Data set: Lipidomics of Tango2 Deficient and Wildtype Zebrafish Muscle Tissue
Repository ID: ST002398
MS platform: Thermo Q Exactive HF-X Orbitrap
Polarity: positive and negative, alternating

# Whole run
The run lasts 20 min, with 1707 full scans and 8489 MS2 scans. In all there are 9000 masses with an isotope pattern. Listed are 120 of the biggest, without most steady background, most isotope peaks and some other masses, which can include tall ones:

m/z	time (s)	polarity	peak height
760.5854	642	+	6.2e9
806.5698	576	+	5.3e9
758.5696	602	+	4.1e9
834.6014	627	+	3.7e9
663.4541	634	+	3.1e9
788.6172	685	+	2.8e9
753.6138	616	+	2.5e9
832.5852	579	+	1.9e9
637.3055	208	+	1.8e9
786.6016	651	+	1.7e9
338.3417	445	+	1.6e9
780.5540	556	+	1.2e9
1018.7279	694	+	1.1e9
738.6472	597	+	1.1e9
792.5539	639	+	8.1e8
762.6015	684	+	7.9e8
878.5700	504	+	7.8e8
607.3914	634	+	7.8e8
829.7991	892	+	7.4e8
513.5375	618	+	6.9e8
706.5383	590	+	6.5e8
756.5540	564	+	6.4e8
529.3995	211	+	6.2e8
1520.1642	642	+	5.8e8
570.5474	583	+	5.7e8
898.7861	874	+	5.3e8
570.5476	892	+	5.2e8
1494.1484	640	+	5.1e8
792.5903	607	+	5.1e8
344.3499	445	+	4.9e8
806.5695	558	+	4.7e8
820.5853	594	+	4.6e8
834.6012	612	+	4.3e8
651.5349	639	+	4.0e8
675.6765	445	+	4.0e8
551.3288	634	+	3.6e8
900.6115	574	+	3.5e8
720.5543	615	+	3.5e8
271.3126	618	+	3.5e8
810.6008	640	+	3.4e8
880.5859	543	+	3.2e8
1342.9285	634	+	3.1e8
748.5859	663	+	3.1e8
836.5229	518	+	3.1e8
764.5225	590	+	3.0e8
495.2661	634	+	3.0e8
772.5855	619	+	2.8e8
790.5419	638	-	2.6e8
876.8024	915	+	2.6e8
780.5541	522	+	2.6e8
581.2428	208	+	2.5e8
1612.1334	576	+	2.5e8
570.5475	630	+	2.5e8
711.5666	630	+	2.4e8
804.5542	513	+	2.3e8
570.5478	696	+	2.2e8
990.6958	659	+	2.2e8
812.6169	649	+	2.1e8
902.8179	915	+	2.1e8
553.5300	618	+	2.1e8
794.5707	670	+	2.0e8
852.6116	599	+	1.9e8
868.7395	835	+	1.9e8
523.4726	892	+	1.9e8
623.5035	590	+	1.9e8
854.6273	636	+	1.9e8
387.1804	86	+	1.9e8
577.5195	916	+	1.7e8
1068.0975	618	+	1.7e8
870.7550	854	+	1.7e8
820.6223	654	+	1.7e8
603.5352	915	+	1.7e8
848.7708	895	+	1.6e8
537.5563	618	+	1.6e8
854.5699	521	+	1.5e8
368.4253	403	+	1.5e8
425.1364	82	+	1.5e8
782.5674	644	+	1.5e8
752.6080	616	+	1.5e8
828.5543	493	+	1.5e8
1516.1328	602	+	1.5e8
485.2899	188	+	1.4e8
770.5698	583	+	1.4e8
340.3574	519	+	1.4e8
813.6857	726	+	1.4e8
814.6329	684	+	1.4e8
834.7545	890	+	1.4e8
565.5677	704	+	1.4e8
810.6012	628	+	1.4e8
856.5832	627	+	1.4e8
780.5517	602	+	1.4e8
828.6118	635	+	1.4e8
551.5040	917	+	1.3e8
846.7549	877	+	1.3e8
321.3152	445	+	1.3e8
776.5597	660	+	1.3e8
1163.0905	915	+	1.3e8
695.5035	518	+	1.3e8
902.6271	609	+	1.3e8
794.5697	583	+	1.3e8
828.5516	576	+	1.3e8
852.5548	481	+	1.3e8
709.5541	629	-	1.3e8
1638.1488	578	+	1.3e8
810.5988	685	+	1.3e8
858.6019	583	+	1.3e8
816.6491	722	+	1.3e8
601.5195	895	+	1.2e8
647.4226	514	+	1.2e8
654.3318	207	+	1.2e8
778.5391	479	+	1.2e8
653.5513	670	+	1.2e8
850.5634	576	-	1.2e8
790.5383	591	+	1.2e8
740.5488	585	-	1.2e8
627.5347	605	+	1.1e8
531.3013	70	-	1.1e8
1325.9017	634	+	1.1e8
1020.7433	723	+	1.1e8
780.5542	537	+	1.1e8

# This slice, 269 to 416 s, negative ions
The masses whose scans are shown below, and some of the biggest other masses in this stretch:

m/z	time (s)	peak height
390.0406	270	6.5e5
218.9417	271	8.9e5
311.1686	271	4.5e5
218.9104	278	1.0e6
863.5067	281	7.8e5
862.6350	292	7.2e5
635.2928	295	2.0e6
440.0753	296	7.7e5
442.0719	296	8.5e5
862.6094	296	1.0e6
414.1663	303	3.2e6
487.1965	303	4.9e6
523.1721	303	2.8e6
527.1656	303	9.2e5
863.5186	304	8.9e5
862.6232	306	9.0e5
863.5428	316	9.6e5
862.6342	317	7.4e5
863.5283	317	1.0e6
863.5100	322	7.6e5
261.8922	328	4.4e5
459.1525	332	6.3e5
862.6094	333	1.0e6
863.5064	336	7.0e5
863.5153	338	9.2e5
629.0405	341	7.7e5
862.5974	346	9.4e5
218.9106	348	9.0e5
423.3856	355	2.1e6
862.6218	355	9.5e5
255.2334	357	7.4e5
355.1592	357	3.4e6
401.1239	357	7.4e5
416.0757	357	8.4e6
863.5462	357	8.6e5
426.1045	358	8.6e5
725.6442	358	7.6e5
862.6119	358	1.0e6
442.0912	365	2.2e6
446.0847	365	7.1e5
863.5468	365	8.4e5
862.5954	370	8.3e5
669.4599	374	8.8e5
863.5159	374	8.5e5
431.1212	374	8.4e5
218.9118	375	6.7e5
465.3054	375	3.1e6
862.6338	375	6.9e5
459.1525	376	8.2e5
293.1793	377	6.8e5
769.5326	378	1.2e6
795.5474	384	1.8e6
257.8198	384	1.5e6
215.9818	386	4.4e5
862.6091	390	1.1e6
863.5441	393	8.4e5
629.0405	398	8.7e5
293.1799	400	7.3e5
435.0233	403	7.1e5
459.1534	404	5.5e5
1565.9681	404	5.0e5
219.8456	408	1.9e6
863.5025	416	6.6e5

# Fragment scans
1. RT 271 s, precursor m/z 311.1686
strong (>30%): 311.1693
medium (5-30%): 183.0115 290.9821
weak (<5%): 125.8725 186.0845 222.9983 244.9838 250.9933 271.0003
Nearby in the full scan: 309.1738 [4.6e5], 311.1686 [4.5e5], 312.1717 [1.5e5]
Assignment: C17H27O3S-; most likely C17H28O3S as [M-H]-. No structure assigned.

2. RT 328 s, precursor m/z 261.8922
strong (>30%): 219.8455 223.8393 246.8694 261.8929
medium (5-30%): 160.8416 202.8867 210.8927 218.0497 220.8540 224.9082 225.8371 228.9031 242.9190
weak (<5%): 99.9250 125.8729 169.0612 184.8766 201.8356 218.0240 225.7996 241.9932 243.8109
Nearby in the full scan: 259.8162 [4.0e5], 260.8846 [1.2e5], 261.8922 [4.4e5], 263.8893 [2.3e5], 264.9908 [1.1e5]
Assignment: Likely inorganic or metal-containing ion.

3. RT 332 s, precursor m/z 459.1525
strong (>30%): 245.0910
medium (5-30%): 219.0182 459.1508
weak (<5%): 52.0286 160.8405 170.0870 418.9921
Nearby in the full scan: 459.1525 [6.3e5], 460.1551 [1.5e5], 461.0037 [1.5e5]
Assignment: Tentative formulas, best first: C21H23N4O8- 0.21.

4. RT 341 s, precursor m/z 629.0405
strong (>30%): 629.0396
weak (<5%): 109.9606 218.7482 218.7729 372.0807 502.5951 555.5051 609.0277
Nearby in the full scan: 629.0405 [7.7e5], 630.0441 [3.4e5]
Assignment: Likely inorganic or metal-containing ion.

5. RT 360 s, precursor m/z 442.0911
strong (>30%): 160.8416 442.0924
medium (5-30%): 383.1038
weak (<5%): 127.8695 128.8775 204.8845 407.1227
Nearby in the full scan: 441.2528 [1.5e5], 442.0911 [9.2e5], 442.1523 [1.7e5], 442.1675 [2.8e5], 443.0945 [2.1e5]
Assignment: Likely inorganic or metal-containing ion. A better scan would help confirm this.

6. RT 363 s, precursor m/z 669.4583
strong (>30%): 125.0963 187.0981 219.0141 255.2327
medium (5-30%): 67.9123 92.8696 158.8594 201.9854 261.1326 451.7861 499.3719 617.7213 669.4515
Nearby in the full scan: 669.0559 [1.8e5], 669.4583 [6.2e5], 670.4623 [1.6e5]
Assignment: The ion is C37H65O10-. A better scan would help confirm this.

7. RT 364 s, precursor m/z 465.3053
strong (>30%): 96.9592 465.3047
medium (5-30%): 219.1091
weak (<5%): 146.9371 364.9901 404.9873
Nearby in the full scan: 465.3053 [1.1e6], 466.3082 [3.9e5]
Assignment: The ion is C27H45O4S-.

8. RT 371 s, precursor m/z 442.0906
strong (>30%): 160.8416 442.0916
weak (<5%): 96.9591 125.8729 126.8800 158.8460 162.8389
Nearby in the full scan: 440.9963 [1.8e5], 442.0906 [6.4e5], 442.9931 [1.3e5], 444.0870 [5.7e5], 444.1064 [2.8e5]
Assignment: Likely inorganic or metal-containing ion. A better scan would help confirm this.

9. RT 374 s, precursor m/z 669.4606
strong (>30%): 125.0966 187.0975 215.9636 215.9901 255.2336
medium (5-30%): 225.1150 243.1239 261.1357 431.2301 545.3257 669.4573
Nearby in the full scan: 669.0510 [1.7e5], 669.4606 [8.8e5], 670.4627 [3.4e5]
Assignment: The ion is C37H65O10-.

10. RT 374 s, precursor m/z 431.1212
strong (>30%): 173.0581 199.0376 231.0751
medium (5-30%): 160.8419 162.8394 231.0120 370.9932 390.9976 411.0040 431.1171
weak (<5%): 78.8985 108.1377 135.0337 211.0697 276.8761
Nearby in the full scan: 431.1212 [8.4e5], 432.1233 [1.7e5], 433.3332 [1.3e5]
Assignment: Tentative formulas, best first: C19H19N4O8- 0.49. By mass alone: 173.0581 C6H9N2O4-.

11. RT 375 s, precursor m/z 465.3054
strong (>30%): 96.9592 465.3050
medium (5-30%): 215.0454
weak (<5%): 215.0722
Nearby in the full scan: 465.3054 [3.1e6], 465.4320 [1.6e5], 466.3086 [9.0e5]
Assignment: The ion is C27H45O4S-.

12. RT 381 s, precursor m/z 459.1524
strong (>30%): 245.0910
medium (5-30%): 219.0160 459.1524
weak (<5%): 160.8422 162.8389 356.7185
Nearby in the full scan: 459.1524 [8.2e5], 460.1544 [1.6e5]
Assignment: Tentative formulas, best first: C21H23N4O8- 0.42.

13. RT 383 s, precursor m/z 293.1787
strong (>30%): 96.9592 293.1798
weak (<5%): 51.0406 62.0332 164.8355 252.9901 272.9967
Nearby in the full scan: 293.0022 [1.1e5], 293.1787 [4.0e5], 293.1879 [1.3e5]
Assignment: C14H29O4S-; most likely C14H30O4S as [M-H]-. No structure assigned.

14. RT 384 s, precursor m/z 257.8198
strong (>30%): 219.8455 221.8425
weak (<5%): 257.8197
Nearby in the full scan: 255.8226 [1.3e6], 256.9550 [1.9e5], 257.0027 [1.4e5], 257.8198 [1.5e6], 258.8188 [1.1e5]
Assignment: Likely inorganic or metal-containing ion. A better scan would help confirm this.

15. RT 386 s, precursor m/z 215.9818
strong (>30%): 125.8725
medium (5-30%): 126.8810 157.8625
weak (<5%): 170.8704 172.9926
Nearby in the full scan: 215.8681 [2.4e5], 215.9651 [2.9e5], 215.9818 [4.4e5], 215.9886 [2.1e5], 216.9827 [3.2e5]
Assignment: Likely inorganic or metal-containing ion. The spectrum may be mixed.

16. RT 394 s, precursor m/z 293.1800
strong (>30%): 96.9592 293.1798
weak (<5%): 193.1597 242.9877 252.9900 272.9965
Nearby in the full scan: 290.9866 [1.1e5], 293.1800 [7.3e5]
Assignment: C14H29O4S-; most likely C14H30O4S as [M-H]-. No structure assigned.

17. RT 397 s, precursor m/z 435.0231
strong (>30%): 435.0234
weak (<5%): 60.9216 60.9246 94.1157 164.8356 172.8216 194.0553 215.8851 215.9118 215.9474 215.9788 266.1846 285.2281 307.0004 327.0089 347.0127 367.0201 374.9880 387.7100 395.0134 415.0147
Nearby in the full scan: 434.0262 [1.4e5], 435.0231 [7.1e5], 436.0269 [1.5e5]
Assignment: Likely inorganic or metal-containing ion. A better scan would help confirm this.

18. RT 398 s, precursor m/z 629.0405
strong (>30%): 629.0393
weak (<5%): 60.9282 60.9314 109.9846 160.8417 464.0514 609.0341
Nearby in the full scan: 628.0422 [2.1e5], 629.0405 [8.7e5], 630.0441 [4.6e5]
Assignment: Likely inorganic or metal-containing ion.

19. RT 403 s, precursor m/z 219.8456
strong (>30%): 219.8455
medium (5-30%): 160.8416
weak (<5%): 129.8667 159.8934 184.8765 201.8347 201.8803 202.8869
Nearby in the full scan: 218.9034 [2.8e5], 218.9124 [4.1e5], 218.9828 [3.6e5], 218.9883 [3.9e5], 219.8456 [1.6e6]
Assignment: Likely inorganic or metal-containing ion.

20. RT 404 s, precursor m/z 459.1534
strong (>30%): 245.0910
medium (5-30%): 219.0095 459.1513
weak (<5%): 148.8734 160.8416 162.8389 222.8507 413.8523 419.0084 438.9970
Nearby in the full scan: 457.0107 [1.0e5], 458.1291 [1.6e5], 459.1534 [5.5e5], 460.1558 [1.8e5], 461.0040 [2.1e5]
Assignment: Tentative formulas, best first: C21H23N4O8- 0.11.

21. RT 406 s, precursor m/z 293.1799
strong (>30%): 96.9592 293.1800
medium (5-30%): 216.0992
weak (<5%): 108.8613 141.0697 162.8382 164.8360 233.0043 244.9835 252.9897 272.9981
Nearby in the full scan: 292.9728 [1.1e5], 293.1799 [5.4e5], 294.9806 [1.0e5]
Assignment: C14H29O4S-; most likely C14H30O4S as [M-H]-. No structure assigned.

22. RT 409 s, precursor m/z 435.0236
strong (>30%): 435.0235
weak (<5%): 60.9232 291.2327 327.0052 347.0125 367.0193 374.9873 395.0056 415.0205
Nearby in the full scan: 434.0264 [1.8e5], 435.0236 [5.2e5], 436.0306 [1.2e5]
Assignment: Likely inorganic or metal-containing ion. A better scan would help confirm this.

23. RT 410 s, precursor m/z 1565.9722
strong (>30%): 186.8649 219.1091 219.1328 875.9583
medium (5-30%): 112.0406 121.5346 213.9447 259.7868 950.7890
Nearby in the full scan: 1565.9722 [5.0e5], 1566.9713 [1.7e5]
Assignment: Tentatively the lipid CL 78:14 (C87H142O17P2, [M+HCOO]-).

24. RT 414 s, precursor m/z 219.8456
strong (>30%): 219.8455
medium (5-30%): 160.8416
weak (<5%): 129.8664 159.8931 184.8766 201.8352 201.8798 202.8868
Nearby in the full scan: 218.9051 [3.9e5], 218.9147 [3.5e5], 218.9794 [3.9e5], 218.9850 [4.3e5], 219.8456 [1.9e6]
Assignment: Likely inorganic or metal-containing ion.

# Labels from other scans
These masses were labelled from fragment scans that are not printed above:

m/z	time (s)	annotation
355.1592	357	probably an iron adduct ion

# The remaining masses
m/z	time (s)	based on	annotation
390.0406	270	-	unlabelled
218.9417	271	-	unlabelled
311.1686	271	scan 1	probably C17H28O3S [M-H]-
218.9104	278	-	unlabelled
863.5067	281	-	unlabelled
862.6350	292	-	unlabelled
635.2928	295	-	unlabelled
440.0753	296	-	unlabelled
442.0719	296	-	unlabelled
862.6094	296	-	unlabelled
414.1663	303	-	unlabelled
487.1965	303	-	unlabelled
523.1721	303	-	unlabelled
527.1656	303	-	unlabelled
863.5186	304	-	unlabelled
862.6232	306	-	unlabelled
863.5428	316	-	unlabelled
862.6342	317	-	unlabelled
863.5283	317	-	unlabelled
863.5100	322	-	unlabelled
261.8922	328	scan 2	probably an inorganic or metal-containing ion
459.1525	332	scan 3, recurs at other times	unlabelled (perhaps background, or a peak's tail)
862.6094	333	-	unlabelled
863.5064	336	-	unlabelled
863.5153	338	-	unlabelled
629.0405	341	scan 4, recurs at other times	probably an inorganic or metal-containing ion (perhaps background, or a peak's tail)
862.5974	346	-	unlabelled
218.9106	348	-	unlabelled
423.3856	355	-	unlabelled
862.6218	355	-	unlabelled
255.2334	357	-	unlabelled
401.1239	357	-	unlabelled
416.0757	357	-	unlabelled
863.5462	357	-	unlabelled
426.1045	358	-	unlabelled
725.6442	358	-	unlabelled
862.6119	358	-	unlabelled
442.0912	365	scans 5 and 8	probably an inorganic or metal-containing ion
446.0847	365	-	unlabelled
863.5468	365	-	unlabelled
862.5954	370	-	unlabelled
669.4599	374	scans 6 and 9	probably C37H65O10-
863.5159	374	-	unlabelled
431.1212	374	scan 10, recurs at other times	unlabelled (perhaps background, or a peak's tail)
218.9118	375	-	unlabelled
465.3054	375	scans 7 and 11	probably C27H45O4S-
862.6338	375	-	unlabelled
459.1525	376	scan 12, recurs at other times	unlabelled (perhaps background, or a peak's tail)
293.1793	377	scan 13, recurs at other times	probably C14H30O4S [M-H]- (perhaps background, or a peak's tail)
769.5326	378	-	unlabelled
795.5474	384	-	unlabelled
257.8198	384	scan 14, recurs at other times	probably an inorganic or metal-containing ion (perhaps background, or a peak's tail)
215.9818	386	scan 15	probably an inorganic or metal-containing ion
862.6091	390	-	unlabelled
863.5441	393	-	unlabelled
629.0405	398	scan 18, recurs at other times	probably an inorganic or metal-containing ion (perhaps background, or a peak's tail)
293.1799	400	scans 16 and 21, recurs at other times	probably C14H30O4S [M-H]- (perhaps background, or a peak's tail)
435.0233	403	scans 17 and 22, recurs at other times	probably an inorganic or metal-containing ion (perhaps background, or a peak's tail)
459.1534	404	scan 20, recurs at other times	unlabelled (perhaps background, or a peak's tail)
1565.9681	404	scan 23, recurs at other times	tentatively CL 78:14, C87H142O17P2 [M+HCOO]- (perhaps background, or a peak's tail)
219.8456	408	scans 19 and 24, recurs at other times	probably an inorganic or metal-containing ion (perhaps background, or a peak's tail)
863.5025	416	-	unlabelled